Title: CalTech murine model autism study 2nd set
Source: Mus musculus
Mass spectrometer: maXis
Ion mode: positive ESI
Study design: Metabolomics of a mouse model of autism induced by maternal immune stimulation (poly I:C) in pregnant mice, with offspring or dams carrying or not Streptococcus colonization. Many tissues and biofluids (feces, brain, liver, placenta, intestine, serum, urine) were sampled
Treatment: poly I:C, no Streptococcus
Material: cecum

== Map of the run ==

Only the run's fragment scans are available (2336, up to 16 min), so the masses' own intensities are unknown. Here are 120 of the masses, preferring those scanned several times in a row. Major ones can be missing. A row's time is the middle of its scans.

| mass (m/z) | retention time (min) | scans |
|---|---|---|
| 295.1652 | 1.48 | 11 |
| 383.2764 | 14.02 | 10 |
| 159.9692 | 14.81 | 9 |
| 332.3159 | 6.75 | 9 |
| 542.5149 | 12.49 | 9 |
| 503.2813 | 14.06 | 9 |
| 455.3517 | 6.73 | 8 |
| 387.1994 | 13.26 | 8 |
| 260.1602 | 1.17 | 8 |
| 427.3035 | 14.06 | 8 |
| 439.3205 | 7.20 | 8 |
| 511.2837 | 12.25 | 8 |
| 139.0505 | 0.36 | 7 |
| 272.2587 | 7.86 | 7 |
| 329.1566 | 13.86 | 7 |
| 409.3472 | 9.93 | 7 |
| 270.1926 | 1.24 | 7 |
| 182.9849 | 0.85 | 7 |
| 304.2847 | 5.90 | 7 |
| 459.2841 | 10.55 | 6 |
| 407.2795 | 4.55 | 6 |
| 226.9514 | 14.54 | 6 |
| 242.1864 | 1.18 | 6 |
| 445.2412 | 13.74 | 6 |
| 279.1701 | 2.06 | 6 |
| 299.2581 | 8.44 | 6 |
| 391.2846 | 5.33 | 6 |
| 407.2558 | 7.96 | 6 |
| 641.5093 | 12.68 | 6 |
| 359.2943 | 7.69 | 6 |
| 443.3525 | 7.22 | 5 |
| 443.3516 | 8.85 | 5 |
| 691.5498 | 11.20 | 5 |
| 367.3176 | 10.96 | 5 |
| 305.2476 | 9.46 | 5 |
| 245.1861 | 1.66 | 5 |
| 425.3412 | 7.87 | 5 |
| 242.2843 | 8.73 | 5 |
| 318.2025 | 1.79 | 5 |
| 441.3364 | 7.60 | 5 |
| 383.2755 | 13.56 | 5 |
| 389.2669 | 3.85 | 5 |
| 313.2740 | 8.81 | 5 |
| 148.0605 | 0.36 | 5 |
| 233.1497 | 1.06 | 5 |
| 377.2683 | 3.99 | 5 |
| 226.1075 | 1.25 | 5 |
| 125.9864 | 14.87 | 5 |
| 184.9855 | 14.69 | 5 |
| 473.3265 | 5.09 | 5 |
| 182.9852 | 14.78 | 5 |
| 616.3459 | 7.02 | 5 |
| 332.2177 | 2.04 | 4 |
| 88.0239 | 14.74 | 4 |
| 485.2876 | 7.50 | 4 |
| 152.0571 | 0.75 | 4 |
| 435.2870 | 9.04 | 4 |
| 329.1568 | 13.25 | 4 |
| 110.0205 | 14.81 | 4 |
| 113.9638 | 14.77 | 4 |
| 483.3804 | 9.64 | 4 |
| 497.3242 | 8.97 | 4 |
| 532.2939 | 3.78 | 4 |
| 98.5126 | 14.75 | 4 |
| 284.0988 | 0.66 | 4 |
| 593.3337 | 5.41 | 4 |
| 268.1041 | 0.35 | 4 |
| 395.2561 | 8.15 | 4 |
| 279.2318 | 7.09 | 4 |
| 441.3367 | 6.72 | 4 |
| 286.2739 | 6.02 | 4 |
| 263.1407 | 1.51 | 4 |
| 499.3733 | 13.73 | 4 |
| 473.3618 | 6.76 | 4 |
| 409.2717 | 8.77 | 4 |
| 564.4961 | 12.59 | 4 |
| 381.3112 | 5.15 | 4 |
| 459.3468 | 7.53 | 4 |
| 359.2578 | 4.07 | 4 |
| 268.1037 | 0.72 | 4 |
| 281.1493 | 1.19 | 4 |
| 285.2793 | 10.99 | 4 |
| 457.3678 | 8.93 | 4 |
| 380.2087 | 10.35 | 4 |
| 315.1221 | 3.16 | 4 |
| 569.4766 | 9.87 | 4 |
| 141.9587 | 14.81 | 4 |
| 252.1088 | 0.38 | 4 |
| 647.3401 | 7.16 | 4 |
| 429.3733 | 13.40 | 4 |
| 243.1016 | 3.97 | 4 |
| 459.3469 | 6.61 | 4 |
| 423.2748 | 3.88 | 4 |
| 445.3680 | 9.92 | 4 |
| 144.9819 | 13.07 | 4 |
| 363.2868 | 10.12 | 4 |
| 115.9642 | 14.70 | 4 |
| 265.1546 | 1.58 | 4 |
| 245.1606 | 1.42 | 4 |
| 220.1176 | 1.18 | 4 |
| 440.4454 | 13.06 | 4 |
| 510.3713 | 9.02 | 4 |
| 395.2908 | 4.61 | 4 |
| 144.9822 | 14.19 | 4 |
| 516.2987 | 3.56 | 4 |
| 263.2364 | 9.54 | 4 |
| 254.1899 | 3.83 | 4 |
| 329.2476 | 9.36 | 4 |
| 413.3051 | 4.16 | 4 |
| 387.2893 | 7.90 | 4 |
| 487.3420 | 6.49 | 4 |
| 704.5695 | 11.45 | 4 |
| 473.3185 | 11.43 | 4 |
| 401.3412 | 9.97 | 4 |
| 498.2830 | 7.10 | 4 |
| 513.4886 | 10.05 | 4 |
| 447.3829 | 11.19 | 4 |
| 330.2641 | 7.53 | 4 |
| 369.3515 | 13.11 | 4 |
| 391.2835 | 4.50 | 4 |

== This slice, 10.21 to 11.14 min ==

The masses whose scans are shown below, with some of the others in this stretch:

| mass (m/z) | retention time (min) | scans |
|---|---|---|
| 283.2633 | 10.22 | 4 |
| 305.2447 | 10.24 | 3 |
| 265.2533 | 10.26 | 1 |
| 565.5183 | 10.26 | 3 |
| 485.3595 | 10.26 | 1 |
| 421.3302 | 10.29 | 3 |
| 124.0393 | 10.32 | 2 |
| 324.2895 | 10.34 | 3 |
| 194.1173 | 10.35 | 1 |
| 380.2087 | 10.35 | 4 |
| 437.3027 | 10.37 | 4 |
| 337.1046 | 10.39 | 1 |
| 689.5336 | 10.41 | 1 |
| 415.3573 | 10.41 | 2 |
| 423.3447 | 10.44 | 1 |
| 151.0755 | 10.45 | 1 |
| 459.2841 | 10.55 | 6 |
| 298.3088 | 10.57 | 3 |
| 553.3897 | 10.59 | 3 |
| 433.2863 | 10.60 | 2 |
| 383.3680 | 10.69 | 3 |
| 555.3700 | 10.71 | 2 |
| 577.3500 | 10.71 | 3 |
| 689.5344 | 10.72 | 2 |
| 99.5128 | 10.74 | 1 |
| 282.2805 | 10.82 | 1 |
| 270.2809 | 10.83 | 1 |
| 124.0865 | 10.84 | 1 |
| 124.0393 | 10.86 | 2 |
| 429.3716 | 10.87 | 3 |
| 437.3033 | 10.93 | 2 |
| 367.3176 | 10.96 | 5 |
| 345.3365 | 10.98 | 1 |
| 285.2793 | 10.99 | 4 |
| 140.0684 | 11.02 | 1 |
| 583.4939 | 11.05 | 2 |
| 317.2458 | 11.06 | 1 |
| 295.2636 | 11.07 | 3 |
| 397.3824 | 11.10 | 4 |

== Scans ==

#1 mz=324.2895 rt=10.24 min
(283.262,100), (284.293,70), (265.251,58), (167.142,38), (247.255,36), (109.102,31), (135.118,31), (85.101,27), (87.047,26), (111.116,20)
The ion is C20H38NO2+.

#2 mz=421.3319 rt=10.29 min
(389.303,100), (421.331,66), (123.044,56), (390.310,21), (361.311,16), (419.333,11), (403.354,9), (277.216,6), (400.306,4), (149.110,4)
Ion formula probably C26H45O4+.

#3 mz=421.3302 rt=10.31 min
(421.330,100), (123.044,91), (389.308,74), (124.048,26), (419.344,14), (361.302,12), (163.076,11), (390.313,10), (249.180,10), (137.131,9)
Ion formula probably C26H45O4+.

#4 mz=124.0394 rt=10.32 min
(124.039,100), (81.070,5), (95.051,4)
Ion formula probably C6H6NO2+. This scan alone may not settle the call.

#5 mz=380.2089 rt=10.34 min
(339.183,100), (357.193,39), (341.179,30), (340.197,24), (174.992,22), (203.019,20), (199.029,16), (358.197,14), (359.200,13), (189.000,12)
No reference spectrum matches. No confident formula.

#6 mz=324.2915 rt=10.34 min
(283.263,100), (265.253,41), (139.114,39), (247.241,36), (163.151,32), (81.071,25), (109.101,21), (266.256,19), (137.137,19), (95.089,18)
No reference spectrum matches. No confident formula. Low-mass fragments fit 109.101 C8H13+.

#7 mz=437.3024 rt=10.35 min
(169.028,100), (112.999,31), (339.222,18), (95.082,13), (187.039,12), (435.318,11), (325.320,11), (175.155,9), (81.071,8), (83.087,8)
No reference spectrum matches. No confident formula.

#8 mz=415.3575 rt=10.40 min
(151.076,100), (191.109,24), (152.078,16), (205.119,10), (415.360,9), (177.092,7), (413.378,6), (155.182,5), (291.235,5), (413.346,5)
Ion formula probably C28H47O2+. This scan alone may not settle the call.
Fragment ions: 151.076 = C9H11O2+ | 415.360 = precursor
Possible structures for C28H46O2 [M+H]+ (probability): CC(C)=CCCC(C)CCCC(C)CCCC1(C)CCc2cc(O)c(C)c(C)c2O1 10% | CC(=CCCC1(C)CCc2cc(O)c(C)c(C)c2O1)CCCC(C)CCCC(C)C 9% | CC(=CCCC(C)CCCC1(C)CCc2cc(O)c(C)c(C)c2O1)CCCC(C)C 7% | CC(=CCCC(C)CCCC1(C)CCc2c(C)c(O)cc(C)c2O1)CCCC(C)C 6% | CC(C)=CCCC(C)CCCC(C)CCCC1(C)CCc2c(C)c(O)cc(C)c2O1 5% | something else 63%

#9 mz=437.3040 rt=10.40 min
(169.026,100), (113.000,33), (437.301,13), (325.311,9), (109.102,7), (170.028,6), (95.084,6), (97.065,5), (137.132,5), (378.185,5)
Ion formula probably C29H41O3+. The call may need more than this one scan. Much of the strong signal is not assigned to this ion.

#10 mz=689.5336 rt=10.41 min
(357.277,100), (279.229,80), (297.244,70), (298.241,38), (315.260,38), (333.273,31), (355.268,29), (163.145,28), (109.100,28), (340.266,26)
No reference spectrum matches. No confident formula.

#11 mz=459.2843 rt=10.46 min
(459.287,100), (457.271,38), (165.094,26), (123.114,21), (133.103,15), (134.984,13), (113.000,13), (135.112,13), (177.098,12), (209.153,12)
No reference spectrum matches. No confident formula. Low-mass fragments fit 135.112 C5H15N2O2+.

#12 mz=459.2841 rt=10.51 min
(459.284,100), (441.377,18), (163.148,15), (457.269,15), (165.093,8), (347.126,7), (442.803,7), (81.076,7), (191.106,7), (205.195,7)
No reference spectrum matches. No confident formula. Low-mass fragments fit 163.148 C12H19+.

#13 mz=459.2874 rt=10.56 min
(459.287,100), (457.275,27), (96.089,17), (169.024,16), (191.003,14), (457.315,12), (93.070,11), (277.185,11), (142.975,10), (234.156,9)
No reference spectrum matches. No confident formula. Low-mass fragments fit 169.024 C6H5N2O4+, 93.070 C7H9+.

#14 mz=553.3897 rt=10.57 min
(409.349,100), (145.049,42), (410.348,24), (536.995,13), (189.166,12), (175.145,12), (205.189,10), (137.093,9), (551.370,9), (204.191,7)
Ion formula probably C35H53O5+. This scan alone may not settle the call.

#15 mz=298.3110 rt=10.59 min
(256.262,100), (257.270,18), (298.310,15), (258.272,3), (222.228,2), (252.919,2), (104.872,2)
The ion is C19H40NO+. This scan alone may not settle the call.

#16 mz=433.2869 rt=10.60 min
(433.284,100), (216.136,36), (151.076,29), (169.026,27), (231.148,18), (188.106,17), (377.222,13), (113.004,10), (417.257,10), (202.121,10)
Ion formula probably C28H37N2O2+. This scan alone may not settle the call.

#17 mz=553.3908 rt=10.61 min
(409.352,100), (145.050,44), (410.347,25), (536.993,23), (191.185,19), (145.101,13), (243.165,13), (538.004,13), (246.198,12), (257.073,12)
Ion formula probably C35H53O5+. This scan alone may not settle the call. Much of the strong signal is not assigned to this ion.

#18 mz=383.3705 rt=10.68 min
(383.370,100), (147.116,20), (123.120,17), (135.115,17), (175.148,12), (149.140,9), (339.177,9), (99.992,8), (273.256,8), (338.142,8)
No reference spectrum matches. No confident formula. Low-mass fragments fit 149.140 C5H17N4O+.

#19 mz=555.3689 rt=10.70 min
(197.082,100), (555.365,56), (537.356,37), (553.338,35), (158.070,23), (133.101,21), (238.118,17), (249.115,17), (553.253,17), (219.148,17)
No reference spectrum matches. No confident formula. Low-mass fragments fit 133.101 C10H13+.

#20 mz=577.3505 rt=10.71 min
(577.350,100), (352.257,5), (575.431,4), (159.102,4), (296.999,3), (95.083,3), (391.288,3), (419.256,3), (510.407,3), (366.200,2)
Ion formula probably C34H50NaO6+.

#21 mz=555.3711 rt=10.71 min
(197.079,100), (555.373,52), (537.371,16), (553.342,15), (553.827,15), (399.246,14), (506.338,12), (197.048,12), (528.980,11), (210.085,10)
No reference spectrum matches. No confident formula.

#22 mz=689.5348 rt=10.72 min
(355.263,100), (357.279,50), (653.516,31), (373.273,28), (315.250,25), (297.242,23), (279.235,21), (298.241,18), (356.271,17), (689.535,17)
Ion formula probably C42H73O7+. This scan alone may not settle the call.
Fragment ions: 297.242 = C18H33O3+ | 355.263 = C24H35O2+ | 356.271 = C24H36O2+• | 357.279 = C24H37O2+ | 373.273 = C24H37O3+ | 653.516 = C42H69O5+ | 689.535 = precursor

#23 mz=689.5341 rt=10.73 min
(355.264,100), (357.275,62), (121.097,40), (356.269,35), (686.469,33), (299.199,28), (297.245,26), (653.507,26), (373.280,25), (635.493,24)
Ion formula probably C42H73O7+. This scan alone may not settle the call.

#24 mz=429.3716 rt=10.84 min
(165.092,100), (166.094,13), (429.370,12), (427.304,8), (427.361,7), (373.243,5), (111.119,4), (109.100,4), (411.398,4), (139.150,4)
The ion is C29H49O2+. This scan alone may not settle the call.

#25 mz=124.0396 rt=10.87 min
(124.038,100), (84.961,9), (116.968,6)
Ion formula probably C6H6NO2+. This scan alone may not settle the call.

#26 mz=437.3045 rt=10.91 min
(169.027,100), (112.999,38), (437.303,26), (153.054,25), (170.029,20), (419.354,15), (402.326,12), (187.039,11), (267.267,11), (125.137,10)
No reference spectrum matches. No confident formula.

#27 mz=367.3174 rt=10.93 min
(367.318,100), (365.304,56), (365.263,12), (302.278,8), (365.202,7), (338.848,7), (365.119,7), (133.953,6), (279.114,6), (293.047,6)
Ion formula probably C21H44NaO3+. This scan alone may not settle the call.

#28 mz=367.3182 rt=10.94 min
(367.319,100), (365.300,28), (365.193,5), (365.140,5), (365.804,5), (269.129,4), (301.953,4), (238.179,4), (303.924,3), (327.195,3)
Ion formula probably C21H44NaO3+. This scan alone may not settle the call.

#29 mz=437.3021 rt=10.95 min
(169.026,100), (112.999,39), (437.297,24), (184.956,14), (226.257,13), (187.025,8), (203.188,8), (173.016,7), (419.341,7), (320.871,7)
Ion formula probably C22H46O6P+.
Fragment ions: 112.999 = CH6O4P+ | 169.026 = C4H10O5P+
Possible structures for C22H45O6P [M+H]+ (probability): 2-[2-[(Z)-octadec-9-enoxy]ethoxy]ethyl dihydrogen phosphate, CCCCCCCCC=CCCCCCCCCOCCOCCOP(=O)(O)O 9% | 2-(2-octadec-1-enoxyethoxy)ethyl dihydrogen phosphate, CCCCCCCCCCCCCCCCC=COCCOCCOP(=O)(O)O 7% | CCCCCCCCC=CCCCCCCCCOCC(COP(=O)(O)O)OC 5% | CCCCCCCCC=CCCCCCCCCOC(C(CO)OC)P(=O)(O)O 5% | something else 74%

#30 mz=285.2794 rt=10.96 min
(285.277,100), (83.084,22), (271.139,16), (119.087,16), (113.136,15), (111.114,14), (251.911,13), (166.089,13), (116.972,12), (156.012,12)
Ion formula probably C18H37O2+. This scan alone may not settle the call. Much of the strong signal is not assigned to this ion.

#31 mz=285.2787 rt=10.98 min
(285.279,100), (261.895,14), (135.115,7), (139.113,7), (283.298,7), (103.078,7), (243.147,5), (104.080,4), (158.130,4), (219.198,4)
Ion formula probably C18H37O2+.

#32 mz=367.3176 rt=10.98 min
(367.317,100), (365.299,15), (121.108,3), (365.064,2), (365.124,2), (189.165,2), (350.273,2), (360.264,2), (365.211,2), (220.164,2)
Ion formula probably C21H44NaO3+. This scan alone may not settle the call.

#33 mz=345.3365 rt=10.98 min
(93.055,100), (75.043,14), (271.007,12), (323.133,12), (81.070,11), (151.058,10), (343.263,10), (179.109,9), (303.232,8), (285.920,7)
Tentatively the lipid MG O-18:0 (C21H44O3, [M+H]+).
Fragment ions: 81.070 = C6H9+ | 93.055 = C3H9O3+

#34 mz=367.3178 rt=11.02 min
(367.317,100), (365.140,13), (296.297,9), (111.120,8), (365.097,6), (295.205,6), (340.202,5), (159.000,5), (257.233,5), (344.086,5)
Appears at about the same time as scan 33, and the two masses fit one molecule, C21H44O3, as [M+H]+ there and [M+Na]+ here. The ion is then C21H44NaO3+.

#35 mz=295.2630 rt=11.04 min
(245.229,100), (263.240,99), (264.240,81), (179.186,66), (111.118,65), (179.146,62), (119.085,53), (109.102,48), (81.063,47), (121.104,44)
Ion formula probably C19H35O2+. Much of the strong signal is not assigned to this ion.

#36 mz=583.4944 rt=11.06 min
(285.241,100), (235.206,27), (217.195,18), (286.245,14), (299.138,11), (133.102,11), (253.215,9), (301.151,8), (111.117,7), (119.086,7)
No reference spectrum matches. No confident formula. Low-mass fragments fit 133.102 C10H13+, 119.086 C9H11+, 111.117 C8H15+.

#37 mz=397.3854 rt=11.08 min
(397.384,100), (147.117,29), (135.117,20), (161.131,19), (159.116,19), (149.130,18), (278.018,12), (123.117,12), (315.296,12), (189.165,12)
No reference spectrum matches. No confident formula. Low-mass fragments fit 159.116 C12H15+, 147.117 C11H15+, 135.117 C10H15+, 123.117 C9H15+.

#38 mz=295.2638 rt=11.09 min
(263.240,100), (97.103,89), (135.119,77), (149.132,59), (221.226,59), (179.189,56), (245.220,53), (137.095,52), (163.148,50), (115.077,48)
The ion is C19H35O2+. This scan alone may not settle the call. Much of the strong signal is not assigned to this ion.

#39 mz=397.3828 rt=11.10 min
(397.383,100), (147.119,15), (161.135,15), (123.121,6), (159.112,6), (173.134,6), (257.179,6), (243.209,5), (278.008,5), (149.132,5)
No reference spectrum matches. No confident formula. Low-mass fragments fit 149.132 C11H17+.

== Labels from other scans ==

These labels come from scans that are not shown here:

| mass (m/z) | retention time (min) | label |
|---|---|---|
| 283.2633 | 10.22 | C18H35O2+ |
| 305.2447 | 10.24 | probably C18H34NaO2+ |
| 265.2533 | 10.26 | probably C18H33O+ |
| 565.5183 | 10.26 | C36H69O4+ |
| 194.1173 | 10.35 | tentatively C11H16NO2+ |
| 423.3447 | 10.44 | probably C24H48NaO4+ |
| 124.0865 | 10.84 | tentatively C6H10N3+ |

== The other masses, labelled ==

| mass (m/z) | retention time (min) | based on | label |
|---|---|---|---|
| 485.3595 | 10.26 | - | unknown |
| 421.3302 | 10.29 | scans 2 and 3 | tentatively C26H45O4+ |
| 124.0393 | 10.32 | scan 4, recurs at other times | tentatively C6H6NO2+ (perhaps background, or a peak's tail) |
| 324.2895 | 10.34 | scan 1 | probably C20H38NO2+ |
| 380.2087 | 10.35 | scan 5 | unknown |
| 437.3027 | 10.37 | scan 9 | tentatively C29H41O3+ (the spectrum may be mixed) |
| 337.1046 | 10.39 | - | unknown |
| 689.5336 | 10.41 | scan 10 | unknown |
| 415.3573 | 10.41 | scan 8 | tentatively C28H47O2+ |
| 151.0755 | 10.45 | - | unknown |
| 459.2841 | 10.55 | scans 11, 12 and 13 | unknown |
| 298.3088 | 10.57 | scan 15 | probably C19H40NO+ |
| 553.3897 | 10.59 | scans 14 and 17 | tentatively C35H53O5+ |
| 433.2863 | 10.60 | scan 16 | tentatively C28H37N2O2+ |
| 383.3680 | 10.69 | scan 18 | unknown |
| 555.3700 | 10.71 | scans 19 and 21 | unknown |
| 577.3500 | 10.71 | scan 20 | tentatively C34H50NaO6+ |
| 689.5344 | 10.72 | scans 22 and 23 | tentatively C42H73O7+ |
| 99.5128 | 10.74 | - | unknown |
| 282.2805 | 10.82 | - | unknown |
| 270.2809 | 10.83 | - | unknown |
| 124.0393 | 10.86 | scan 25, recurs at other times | tentatively C6H6NO2+ (perhaps background, or a peak's tail) |
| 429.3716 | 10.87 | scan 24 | probably C29H49O2+ |
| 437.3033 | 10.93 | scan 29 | tentatively C22H46O6P+ |
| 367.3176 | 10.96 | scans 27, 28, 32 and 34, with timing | probably [M+Na]+ of the molecule that gives 345.3365 (tentatively MG O-18:0) |
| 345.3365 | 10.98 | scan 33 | tentatively MG O-18:0, C21H44O3 [M+H]+ |
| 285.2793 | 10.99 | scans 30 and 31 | tentatively C18H37O2+ (the spectrum may be mixed) |
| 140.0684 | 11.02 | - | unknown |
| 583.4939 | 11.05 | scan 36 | unknown |
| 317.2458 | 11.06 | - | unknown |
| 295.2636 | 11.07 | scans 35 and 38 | tentatively C19H35O2+ (the spectrum may be mixed) |
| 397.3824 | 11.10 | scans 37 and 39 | unknown |

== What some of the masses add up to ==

- At 10.98 min, 2 masses probably come from one molecule, tentatively MG O-18:0 (C21H44O3): 345.3365 [M+H]+ and 367.3176 [M+Na]+.